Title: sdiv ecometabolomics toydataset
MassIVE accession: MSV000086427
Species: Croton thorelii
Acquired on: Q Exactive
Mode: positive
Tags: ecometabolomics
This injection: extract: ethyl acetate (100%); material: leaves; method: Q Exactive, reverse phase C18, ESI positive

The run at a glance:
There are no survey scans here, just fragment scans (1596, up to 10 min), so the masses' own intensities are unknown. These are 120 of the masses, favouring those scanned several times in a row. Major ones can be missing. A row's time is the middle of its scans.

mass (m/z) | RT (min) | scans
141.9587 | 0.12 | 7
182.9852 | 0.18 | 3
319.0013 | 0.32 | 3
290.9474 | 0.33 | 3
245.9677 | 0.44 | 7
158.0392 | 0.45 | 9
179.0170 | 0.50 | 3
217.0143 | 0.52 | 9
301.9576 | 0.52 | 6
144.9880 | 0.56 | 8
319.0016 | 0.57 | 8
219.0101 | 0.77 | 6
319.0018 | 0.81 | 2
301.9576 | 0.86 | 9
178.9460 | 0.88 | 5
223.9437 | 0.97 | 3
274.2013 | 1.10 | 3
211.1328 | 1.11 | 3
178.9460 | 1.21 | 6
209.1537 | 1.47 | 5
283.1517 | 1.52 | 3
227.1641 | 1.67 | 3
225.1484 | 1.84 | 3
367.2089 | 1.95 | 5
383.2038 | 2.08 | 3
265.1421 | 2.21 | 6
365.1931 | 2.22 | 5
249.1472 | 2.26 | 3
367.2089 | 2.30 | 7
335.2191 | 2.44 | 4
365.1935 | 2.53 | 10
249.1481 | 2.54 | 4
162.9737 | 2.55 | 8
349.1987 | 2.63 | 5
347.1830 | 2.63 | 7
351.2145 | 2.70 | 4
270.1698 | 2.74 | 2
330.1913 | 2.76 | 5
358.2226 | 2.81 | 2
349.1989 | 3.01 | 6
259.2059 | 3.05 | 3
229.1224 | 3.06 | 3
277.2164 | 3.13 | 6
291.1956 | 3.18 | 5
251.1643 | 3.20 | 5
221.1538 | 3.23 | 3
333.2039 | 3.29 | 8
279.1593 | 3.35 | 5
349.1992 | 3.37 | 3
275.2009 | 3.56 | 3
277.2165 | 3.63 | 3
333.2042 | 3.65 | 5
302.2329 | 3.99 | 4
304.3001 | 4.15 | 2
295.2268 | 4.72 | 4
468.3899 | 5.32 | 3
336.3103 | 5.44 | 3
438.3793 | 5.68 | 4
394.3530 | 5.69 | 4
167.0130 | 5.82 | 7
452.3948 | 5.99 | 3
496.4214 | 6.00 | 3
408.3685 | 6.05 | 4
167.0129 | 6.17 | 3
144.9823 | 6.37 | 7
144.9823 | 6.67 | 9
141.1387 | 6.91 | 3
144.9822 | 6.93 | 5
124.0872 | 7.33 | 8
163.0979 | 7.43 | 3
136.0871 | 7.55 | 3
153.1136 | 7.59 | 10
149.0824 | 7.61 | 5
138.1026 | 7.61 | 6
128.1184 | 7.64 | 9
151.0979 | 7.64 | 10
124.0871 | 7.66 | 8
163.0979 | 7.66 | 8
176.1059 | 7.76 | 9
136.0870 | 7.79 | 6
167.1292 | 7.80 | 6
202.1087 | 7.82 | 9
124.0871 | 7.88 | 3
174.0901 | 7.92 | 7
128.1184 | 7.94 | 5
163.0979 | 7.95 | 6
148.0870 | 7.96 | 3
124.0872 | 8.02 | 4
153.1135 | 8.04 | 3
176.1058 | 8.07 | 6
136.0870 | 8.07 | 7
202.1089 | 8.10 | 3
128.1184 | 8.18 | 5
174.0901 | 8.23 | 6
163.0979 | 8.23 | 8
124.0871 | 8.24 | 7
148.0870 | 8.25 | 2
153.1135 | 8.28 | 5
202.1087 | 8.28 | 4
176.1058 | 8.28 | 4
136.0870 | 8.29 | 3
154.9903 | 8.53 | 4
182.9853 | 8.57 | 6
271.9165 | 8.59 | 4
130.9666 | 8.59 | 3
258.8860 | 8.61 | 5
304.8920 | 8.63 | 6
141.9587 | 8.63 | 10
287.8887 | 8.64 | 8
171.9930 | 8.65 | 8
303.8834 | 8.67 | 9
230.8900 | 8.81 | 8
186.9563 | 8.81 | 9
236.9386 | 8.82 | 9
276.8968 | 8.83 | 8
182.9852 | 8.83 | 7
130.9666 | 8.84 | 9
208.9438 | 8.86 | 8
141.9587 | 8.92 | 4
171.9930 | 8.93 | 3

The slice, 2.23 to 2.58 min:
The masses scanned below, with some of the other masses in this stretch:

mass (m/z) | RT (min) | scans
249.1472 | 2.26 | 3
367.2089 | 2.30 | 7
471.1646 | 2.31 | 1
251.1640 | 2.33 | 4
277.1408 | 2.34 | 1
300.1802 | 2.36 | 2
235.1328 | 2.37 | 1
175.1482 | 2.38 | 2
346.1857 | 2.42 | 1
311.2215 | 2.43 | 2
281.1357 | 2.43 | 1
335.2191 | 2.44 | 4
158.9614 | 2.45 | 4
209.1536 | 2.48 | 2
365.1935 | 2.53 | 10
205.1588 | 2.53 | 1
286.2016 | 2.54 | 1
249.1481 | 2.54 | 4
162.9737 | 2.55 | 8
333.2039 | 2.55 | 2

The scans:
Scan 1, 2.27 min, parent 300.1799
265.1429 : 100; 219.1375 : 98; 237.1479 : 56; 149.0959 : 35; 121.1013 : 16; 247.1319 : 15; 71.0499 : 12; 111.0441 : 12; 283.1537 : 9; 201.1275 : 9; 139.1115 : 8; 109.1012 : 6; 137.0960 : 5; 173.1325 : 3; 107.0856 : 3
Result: C15H26NO5+; most likely C15H22O5 as [M+NH4]+. No structure assigned.

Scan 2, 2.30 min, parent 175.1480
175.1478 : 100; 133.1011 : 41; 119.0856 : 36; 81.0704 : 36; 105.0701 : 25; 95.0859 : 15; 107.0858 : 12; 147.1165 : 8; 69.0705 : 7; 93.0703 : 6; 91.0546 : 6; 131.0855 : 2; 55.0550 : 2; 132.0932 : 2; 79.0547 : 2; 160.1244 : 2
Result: Ion formula C13H19+; adduct and structure open. Estimated probability 1.00.
Peak formulas, by exact mass: 175.1478 = C13H19+ precursor; 147.1165 = C11H15+ (C2H4 lost); 133.1011 = C10H13+ (C3H6 lost); 131.0855 = C10H11+ (C3H8 lost); 119.0856 = C9H11+ (C4H8 lost); 107.0858 = C8H11+ (C5H8 lost); 105.0701 = C8H9+ (C5H10 lost); 95.0859 = C7H11+ (C6H8 lost); 93.0703 = C7H9+ (C6H10 lost); 91.0546 = C7H7+ (C6H12 lost); 81.0704 = C6H9+ (C7H10 lost); 79.0547 = C6H7+ (C7H12 lost); 69.0705 = C5H9+ (C8H10 lost); 55.0550 = C4H7+ (C9H12 lost)
Structure candidates for C13H20O [M+H-H2O]+, most likely first: 2,5,5-trimethyl-1,3,6,7-tetrahydronaphthalen-2-ol, CC1(O)CC=C2C(=CCCC2(C)C)C1 (12%); CC1=CC2=CC(O)CC(C)(C)C2CC1 (in silico) (3%); not listed (85%)

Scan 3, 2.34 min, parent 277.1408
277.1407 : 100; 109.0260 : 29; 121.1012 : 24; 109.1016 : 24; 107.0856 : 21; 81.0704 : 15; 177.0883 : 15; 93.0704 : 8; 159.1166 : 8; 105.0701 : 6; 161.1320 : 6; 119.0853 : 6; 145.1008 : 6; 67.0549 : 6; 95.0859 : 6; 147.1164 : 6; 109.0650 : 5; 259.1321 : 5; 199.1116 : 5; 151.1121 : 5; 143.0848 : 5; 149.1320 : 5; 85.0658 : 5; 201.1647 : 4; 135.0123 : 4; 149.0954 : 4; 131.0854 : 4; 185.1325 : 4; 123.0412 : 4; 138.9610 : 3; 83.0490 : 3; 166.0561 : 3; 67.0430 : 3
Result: Tentative composition C14H22NaO4+. Estimated probability 0.57.
Peak formulas, by exact mass: 277.1407 = C14H22NaO4+ precursor; 259.1321 = C14H20NaO3+ (H2O lost); 199.1116 = C14H15O+; 185.1325 = C14H17+; 177.0883 = C9H14NaO2+ (C5H8O2 lost); 161.1320 = C12H17+ (C2H5NaO4 lost); 159.1166 = C12H15+; 151.1121 = C10H15O+ (C4H7NaO3 lost); 149.1320 = C11H17+ (C3H5NaO4 lost); 147.1164 = C11H15+ (C3H7NaO4 lost); 145.1008 = C11H13+; 131.0854 = C10H11+; 123.0412 = C5H8NaO2+ (C9H14O2 lost); 121.1012 = C9H13+ (C5H9NaO4 lost); 119.0853 = C9H11+ (C5H11NaO4 lost); 109.1016 = C8H13+ (C6H9NaO4 lost); 109.0650 = C7H9O+ (C7H13NaO3 lost); 109.0260 = C4H6NaO2+ (C10H16O2 lost); 107.0856 = C8H11+ (C6H11NaO4 lost); 105.0701 = C8H9+ (C6H13NaO4 lost); 95.0859 = C7H11+ (C7H11NaO4 lost); 93.0704 = C7H9+ (C7H13NaO4 lost); 85.0658 = C5H9O+ (C9H13NaO3 lost); 83.0490 = C5H7O+ (C9H15NaO3 lost); 81.0704 = C6H9+ (C8H13NaO4 lost); 67.0549 = C5H7+

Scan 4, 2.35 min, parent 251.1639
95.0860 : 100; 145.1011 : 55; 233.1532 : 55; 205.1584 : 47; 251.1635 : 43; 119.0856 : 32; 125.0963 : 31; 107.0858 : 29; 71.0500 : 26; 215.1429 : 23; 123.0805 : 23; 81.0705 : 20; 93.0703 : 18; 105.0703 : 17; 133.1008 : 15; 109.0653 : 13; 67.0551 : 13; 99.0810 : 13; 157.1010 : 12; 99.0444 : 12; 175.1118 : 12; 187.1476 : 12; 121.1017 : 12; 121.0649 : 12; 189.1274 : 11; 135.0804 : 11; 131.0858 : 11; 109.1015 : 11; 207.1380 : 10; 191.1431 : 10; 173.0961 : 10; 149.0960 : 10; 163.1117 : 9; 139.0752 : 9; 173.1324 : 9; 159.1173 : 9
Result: Ion formula C15H23O3+; adduct and structure open. Estimated probability 1.00.
Peak formulas, by exact mass: 251.1635 = C15H23O3+ precursor; 215.1429 = C15H19O+ (2 H2O lost); 207.1380 = C13H19O2+ (C2H4O lost); 205.1584 = C14H21O+ (CH2O2 lost); 191.1431 = C13H19O+ (C2H4O2 lost); 189.1274 = C13H17O+ (C2H6O2 lost); 175.1118 = C12H15O+ (C3H8O2 lost); 173.1324 = C13H17+ (C2H6O3 lost); 173.0961 = C12H13O+; 163.1117 = C11H15O+ (C4H8O2 lost); 159.1173 = C12H15+ (C3H8O3 lost); 157.1010 = C12H13+; 149.0960 = C10H13O+ (C5H10O2 lost); 145.1011 = C11H13+ (C4H10O3 lost); 139.0752 = C8H11O2+ (C7H12O lost); 135.0804 = C9H11O+ (C6H12O2 lost); 133.1008 = C10H13+ (C5H10O3 lost); 131.0858 = C10H11+ (C5H12O3 lost); 125.0963 = C8H13O+ (C7H10O2 lost); 123.0805 = C8H11O+ (C7H12O2 lost); 121.1017 = C9H13+ (C6H10O3 lost); 121.0649 = C8H9O+ (C7H14O2 lost); 119.0856 = C9H11+ (C6H12O3 lost); 109.1015 = C8H13+ (C7H10O3 lost); 109.0653 = C7H9O+ (C8H14O2 lost); 107.0858 = C8H11+ (C7H12O3 lost); 105.0703 = C8H9+ (C7H14O3 lost); 99.0810 = C6H11O+ (C9H12O2 lost); 99.0444 = C5H7O2+ (C10H16O lost); 95.0860 = C7H11+ (C8H12O3 lost); 93.0703 = C7H9+ (C8H14O3 lost); 81.0705 = C6H9+ (C9H14O3 lost); 71.0500 = C4H7O+ (C11H16O2 lost); 67.0551 = C5H7+ (C10H16O3 lost)

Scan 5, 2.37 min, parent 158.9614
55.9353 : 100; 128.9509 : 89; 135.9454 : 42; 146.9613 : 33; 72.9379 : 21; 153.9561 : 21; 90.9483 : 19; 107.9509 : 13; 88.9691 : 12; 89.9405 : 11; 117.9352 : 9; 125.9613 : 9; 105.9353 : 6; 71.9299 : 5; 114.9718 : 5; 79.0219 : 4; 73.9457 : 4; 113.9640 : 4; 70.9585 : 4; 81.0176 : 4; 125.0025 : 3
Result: Likely salt cluster ion. Estimated probability 0.80.

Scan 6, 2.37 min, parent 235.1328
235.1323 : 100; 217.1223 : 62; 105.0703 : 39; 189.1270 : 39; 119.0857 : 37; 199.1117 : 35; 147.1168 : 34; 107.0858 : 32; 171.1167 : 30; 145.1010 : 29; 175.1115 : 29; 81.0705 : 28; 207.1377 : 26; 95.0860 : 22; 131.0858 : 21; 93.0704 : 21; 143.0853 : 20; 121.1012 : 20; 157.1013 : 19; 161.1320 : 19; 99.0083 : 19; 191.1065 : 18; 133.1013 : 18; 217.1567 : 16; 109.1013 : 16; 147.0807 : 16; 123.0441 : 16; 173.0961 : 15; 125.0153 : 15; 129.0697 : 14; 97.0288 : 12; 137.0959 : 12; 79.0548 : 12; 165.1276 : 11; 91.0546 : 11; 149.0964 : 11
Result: Ion formula C14H19O3+; adduct and structure open. Estimated probability 0.99.
Peak formulas, by exact mass: 235.1323 = C14H19O3+ precursor; 217.1223 = C14H17O2+ (H2O lost); 207.1377 = C13H19O2+ (CO lost); 199.1117 = C14H15O+ (2 H2O lost); 191.1065 = C12H15O2+ (C2H4O lost); 189.1270 = C13H17O+ (CH2O2 lost); 175.1115 = C12H15O+ (C2H4O2 lost); 173.0961 = C12H13O+ (C2H6O2 lost); 171.1167 = C13H15+ (CH2O2 + H2O lost); 165.1276 = C11H17O+ (C3H2O2 lost); 157.1013 = C12H13+ (C2H6O3 lost); 149.0964 = C10H13O+ (C4H6O2 lost); 147.1168 = C11H15+ (C3H4O3 lost); 147.0807 = C10H11O+ (C4H8O2 lost); 145.1010 = C11H13+ (C3H6O3 lost); 143.0853 = C11H11+ (C3H8O3 lost); 137.0959 = C9H13O+ (C5H6O2 lost); 133.1013 = C10H13+ (C4H6O3 lost); 131.0858 = C10H11+ (C4H8O3 lost); 129.0697 = C10H9+ (C4H10O3 lost); 123.0441 = C7H7O2+ (C7H12O lost); 121.1012 = C9H13+ (C5H6O3 lost); 119.0857 = C9H11+ (C5H8O3 lost); 109.1013 = C8H13+ (C6H6O3 lost); 107.0858 = C8H11+ (C6H8O3 lost); 105.0703 = C8H9+ (C6H10O3 lost); 99.0083 = C4H3O3+ (C10H16 lost); 97.0288 = C5H5O2+ (C9H14O lost); 95.0860 = C7H11+ (C7H8O3 lost); 93.0704 = C7H9+ (C7H10O3 lost); 91.0546 = C7H7+ (C7H12O3 lost); 81.0705 = C6H9+ (C8H10O3 lost); 79.0548 = C6H7+ (C8H12O3 lost)

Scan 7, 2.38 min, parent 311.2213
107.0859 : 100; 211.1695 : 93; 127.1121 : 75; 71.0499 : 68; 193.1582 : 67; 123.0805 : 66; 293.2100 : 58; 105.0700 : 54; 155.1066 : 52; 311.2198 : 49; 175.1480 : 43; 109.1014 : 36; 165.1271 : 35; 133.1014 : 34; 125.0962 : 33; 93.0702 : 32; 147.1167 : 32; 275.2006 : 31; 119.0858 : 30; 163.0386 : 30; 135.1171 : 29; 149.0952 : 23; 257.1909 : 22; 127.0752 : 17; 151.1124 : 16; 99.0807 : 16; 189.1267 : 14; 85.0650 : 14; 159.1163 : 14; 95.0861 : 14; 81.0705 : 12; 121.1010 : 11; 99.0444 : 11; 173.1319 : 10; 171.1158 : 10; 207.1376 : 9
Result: Ion formula C18H31O4+; adduct and structure open. Estimated probability 1.00.
Peak formulas, by exact mass: 311.2198 = C18H31O4+ precursor; 275.2006 = C18H27O2+ (2 H2O lost); 257.1909 = C18H25O+ (3 H2O lost); 211.1695 = C13H23O2+ (C5H8O2 lost); 207.1376 = C13H19O2+ (C5H12O2 lost); 175.1480 = C13H19+ (C5H12O4 lost); 165.1271 = C11H17O+ (C7H14O3 lost); 155.1066 = C9H15O2+ (C9H16O2 lost); 151.1124 = C10H15O+ (C8H16O3 lost); 147.1167 = C11H15+ (C7H16O4 lost); 135.1171 = C10H15+ (C8H16O4 lost); 133.1014 = C10H13+ (C8H18O4 lost); 127.1121 = C8H15O+ (C10H16O3 lost); 127.0752 = C7H11O2+ (C11H20O2 lost); 125.0962 = C8H13O+ (C10H18O3 lost); 123.0805 = C8H11O+ (C10H20O3 lost); 121.1010 = C9H13+ (C9H18O4 lost); 119.0858 = C9H11+ (C9H20O4 lost); 109.1014 = C8H13+; 107.0859 = C8H11+; 105.0700 = C8H9+; 99.0807 = C6H11O+; 99.0444 = C5H7O2+; 95.0861 = C7H11+; 93.0702 = C7H9+; 85.0650 = C5H9O+; 81.0705 = C6H9+; 71.0499 = C4H7O+

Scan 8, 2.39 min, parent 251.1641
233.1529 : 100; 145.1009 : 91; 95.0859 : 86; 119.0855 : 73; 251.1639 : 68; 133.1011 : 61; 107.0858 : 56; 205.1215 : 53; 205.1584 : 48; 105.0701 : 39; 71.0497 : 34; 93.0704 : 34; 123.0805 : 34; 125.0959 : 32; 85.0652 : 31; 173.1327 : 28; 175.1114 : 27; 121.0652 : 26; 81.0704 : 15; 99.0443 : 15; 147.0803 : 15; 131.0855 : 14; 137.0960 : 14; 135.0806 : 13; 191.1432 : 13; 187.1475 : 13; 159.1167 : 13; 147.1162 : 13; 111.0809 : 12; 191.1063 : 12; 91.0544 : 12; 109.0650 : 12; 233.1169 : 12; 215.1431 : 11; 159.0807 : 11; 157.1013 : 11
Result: Ion formula C15H23O3+; adduct and structure open. Estimated probability 1.00.
Peak formulas, by exact mass: 251.1639 = C15H23O3+ precursor; 215.1431 = C15H19O+ (2 H2O lost); 205.1584 = C14H21O+ (CH2O2 lost); 191.1432 = C13H19O+ (C2H4O2 lost); 191.1063 = C12H15O2+ (C3H8O lost); 175.1114 = C12H15O+ (C3H8O2 lost); 173.1327 = C13H17+ (C2H6O3 lost); 159.1167 = C12H15+ (C3H8O3 lost); 157.1013 = C12H13+; 147.0803 = C10H11O+ (C5H12O2 lost); 145.1009 = C11H13+ (C4H10O3 lost); 137.0960 = C9H13O+ (C6H10O2 lost); 135.0806 = C9H11O+ (C6H12O2 lost); 133.1011 = C10H13+ (C5H10O3 lost); 131.0855 = C10H11+ (C5H12O3 lost); 125.0959 = C8H13O+ (C7H10O2 lost); 123.0805 = C8H11O+ (C7H12O2 lost); 121.0652 = C8H9O+ (C7H14O2 lost); 119.0855 = C9H11+ (C6H12O3 lost); 111.0809 = C7H11O+ (C8H12O2 lost); 109.0650 = C7H9O+ (C8H14O2 lost); 107.0858 = C8H11+ (C7H12O3 lost); 105.0701 = C8H9+ (C7H14O3 lost); 99.0443 = C5H7O2+ (C10H16O lost); 95.0859 = C7H11+ (C8H12O3 lost); 93.0704 = C7H9+ (C8H14O3 lost); 91.0544 = C7H7+ (C8H16O3 lost); 85.0652 = C5H9O+ (C10H14O2 lost); 81.0704 = C6H9+ (C9H14O3 lost); 71.0497 = C4H7O+ (C11H16O2 lost)

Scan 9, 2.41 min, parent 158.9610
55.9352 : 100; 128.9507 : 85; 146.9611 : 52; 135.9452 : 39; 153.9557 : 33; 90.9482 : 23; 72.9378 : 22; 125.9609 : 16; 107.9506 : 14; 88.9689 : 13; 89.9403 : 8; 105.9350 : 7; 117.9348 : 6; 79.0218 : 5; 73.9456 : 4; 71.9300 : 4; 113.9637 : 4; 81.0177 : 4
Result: Likely inorganic or metal-containing ion. Estimated probability 0.80.

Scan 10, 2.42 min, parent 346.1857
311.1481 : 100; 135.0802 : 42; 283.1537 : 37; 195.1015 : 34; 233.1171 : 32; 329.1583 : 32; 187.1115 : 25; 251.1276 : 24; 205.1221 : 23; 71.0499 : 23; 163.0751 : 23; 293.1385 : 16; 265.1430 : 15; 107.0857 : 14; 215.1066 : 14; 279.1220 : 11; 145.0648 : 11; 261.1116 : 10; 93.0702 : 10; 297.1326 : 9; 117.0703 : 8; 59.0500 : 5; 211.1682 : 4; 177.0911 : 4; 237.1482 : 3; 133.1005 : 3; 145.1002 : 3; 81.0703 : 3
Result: Tentative composition C16H28NO7+. Estimated probability 0.55.
Peak formulas, by exact mass: 293.1385 = C16H21O5+ (2 H2O + NH3 lost); 251.1276 = C14H19O4+; 233.1171 = C14H17O3+; 215.1066 = C14H15O2+; 205.1221 = C13H17O2+; 195.1015 = C11H15O3+ (C5H13NO4 lost); 187.1115 = C13H15O+; 163.0751 = C10H11O2+; 145.0648 = C10H9O+; 135.0802 = C9H11O+; 117.0703 = C9H9+; 107.0857 = C8H11+; 93.0702 = C7H9+; 71.0499 = C4H7O+; 59.0500 = C3H7O+

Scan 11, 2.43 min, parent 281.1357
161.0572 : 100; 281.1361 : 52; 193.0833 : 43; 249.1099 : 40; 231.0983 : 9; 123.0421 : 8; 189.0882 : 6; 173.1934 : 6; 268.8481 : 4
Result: Losses from the precursor: CH4O to 249.1099.

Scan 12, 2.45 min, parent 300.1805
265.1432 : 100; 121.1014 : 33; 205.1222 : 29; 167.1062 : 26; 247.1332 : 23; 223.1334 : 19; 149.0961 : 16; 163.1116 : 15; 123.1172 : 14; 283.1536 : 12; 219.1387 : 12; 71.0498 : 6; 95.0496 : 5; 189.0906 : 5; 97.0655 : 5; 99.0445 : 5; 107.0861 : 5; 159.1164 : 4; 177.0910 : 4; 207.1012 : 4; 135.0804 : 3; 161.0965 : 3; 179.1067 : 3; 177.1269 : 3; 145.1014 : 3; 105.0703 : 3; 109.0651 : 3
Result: C15H26NO5+; most likely C15H22O5 as [M+NH4]+. No structure assigned. Estimated probability 0.93.
Peak formulas, by exact mass: 247.1332 = C15H19O3+ (2 H2O + NH3 lost); 223.1334 = C13H19O3+ (C2H7NO2 lost); 219.1387 = C14H19O2+; 207.1012 = C12H15O3+; 205.1222 = C13H17O2+; 189.0906 = C12H13O2+; 167.1062 = C10H15O2+ (C5H11NO3 lost); 163.1116 = C11H15O+ (C4H11NO4 lost); 159.1164 = C12H15+; 149.0961 = C10H13O+ (C5H13NO4 lost); 123.1172 = C9H15+ (C6H11NO5 lost); 121.1014 = C9H13+ (C6H13NO5 lost); 107.0861 = C8H11+ (C7H15NO5 lost); 99.0445 = C5H7O2+; 97.0655 = C6H9O+; 95.0496 = C6H7O+; 71.0498 = C4H7O+

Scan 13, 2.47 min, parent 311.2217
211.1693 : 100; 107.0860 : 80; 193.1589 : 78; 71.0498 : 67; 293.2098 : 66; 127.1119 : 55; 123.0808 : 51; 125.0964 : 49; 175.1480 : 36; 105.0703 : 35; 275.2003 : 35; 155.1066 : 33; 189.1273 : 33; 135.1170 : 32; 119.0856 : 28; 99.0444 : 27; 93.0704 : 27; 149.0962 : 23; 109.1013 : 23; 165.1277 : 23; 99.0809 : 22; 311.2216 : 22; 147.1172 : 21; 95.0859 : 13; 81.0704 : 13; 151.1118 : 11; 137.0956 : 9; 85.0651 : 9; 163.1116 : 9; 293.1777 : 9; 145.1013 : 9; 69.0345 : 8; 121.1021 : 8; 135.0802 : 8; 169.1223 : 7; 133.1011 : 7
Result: Ion formula C18H31O4+; adduct and structure open. Estimated probability 1.00.
Peak formulas, by exact mass: 311.2216 = C18H31O4+ precursor; 211.1693 = C13H23O2+ (C5H8O2 lost); 193.1589 = C13H21O+ (C5H10O3 lost); 175.1480 = C13H19+ (C5H12O4 lost); 169.1223 = C10H17O2+ (C8H14O2 lost); 165.1277 = C11H17O+ (C7H14O3 lost); 163.1116 = C11H15O+ (C7H16O3 lost); 155.1066 = C9H15O2+ (C9H16O2 lost); 151.1118 = C10H15O+ (C8H16O3 lost); 149.0962 = C10H13O+ (C8H18O3 lost); 147.1172 = C11H15+ (C7H16O4 lost); 145.1013 = C11H13+; 137.0956 = C9H13O+ (C9H18O3 lost); 135.1170 = C10H15+ (C8H16O4 lost); 135.0802 = C9H11O+ (C9H20O3 lost); 133.1011 = C10H13+ (C8H18O4 lost); 127.1119 = C8H15O+ (C10H16O3 lost); 125.0964 = C8H13O+ (C10H18O3 lost); 123.0808 = C8H11O+ (C10H20O3 lost); 121.1021 = C9H13+ (C9H18O4 lost); 119.0856 = C9H11+ (C9H20O4 lost); 109.1013 = C8H13+; 107.0860 = C8H11+; 105.0703 = C8H9+; 99.0809 = C6H11O+; 99.0444 = C5H7O2+; 95.0859 = C7H11+; 93.0704 = C7H9+; 85.0651 = C5H9O+; 81.0704 = C6H9+; 71.0498 = C4H7O+; 69.0345 = C4H5O+

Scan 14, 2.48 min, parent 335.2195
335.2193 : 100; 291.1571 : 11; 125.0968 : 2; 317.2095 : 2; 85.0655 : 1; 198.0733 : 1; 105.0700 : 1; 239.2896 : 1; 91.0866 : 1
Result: Tentative composition C18H32NaO4+. Estimated probability 0.57.
Peak formulas, by exact mass: 335.2193 = C18H32NaO4+ precursor; 317.2095 = C18H30NaO3+ (H2O lost); 291.1571 = C15H24NaO4+ (C3H8 lost); 125.0968 = C8H13O+; 105.0700 = C8H9+; 85.0655 = C5H9O+

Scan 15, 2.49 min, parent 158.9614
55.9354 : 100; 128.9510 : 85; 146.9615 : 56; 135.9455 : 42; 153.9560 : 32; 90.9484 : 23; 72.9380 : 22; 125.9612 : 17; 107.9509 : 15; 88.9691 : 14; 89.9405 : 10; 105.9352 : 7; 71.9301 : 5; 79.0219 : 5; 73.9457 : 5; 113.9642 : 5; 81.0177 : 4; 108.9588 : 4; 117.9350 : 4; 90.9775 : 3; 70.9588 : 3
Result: Likely salt cluster ion. Estimated probability 0.80.

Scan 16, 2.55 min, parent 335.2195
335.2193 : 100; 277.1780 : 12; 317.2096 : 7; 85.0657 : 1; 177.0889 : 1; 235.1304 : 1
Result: Ion formula C18H32NaO4+; adduct and structure open. Estimated probability 0.92.
Peak formulas, by exact mass: 335.2193 = C18H32NaO4+ precursor; 317.2096 = C18H30NaO3+ (H2O lost); 277.1780 = C15H26NaO3+ (C3H6O lost); 235.1304 = C12H20NaO3+ (C6H12O lost); 177.0889 = C9H14NaO2+ (C9H18O2 lost); 85.0657 = C5H9O+
Structure candidates for C18H32O4 [M+Na]+, most likely first: CC(C)=CCCC(C)(O)C1CCC(C)(C2COC(C)(C)O2)O1 (12%); not listed (88%)

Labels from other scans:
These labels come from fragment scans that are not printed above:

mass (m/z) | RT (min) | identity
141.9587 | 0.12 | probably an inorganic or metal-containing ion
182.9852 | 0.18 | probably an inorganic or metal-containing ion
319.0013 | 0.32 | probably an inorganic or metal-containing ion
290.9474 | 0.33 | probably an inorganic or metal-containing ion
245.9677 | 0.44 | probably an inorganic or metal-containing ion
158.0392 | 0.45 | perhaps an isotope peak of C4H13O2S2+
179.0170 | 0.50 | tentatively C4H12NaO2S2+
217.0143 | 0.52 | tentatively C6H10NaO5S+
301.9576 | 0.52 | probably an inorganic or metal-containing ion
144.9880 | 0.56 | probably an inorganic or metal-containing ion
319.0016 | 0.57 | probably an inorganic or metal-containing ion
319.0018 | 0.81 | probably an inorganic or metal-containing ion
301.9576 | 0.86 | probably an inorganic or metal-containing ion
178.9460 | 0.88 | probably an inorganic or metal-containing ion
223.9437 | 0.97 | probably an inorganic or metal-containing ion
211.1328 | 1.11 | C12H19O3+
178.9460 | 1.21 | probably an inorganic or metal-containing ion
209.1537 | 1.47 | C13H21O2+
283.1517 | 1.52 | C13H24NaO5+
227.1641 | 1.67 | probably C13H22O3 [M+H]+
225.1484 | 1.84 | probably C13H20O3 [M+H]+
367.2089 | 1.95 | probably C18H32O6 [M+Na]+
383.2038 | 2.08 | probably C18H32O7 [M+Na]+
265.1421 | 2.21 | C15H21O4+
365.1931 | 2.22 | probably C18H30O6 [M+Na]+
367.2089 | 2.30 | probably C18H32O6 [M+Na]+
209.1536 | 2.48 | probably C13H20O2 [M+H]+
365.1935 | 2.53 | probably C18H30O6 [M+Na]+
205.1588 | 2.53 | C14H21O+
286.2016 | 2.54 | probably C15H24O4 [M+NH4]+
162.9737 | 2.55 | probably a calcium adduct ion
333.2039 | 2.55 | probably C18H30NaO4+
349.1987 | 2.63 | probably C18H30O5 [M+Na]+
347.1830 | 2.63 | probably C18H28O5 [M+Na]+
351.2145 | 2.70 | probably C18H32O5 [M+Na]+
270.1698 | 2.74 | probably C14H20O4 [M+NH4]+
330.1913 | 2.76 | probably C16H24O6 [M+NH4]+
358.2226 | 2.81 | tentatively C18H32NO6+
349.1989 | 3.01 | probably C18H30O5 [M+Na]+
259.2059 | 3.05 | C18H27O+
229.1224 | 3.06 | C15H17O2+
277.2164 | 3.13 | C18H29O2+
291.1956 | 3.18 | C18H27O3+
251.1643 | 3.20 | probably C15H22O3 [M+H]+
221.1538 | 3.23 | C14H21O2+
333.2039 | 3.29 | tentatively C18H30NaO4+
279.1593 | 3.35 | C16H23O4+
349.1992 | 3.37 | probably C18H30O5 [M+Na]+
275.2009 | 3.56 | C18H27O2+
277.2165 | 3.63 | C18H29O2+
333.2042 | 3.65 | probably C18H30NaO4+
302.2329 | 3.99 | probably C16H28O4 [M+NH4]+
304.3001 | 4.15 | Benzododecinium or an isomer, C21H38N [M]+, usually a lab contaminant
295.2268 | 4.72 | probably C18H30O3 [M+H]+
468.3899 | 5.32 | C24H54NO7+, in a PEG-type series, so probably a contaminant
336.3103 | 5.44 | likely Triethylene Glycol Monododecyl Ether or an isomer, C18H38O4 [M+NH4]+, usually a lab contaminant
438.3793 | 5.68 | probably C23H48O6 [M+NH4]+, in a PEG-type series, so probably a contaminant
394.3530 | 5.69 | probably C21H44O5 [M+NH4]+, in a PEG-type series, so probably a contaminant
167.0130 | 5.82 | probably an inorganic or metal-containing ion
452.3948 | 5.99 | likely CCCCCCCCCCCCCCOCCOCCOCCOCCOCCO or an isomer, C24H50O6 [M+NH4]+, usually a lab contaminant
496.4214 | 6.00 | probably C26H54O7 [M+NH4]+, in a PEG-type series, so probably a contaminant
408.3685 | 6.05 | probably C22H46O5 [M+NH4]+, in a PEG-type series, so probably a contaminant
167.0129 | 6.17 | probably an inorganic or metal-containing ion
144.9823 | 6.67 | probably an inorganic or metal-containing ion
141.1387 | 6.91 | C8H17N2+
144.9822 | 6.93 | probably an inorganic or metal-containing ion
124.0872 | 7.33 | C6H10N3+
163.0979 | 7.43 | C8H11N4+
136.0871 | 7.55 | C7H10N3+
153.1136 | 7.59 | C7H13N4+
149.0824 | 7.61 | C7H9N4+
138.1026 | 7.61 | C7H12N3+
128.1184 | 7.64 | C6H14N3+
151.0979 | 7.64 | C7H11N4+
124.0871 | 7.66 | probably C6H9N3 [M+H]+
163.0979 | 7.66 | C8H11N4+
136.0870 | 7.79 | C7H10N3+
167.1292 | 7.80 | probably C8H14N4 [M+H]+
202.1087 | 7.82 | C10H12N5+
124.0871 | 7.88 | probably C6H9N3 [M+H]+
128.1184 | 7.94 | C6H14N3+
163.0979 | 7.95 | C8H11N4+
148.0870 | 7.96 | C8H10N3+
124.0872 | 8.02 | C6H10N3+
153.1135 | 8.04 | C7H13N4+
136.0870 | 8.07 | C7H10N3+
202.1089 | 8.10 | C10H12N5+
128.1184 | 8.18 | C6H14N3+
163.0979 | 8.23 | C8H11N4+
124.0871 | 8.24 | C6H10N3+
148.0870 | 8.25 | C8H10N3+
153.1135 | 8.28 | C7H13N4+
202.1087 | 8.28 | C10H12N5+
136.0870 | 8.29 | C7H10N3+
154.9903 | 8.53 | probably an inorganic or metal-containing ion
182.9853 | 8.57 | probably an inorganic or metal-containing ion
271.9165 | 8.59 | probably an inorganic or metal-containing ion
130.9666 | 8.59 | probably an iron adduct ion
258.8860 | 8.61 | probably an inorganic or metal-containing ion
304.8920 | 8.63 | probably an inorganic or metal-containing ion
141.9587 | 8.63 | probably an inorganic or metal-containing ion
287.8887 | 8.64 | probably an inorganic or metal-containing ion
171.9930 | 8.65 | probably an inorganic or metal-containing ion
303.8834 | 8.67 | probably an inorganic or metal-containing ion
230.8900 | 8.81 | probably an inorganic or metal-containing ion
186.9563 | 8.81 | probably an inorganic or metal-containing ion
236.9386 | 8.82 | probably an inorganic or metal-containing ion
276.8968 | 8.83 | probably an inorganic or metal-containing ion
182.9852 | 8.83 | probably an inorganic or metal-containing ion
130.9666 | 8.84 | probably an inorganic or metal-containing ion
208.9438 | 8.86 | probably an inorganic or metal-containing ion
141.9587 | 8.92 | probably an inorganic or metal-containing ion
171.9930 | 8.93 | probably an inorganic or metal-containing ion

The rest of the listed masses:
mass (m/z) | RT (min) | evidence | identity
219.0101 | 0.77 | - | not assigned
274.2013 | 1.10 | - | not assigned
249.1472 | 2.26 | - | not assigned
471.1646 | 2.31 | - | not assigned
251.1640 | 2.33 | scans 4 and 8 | C15H23O3+
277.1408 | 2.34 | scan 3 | tentatively C14H22NaO4+
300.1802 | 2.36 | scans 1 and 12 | probably C15H22O5 [M+NH4]+
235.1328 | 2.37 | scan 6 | C14H19O3+
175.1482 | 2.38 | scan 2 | C13H19+
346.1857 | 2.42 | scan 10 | tentatively C16H28NO7+
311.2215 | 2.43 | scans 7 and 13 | C18H31O4+
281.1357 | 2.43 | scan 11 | not assigned
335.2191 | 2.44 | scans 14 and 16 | tentatively C18H32NaO4+
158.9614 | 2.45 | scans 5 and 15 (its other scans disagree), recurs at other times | probably a salt cluster ion (perhaps background, or a peak's tail)
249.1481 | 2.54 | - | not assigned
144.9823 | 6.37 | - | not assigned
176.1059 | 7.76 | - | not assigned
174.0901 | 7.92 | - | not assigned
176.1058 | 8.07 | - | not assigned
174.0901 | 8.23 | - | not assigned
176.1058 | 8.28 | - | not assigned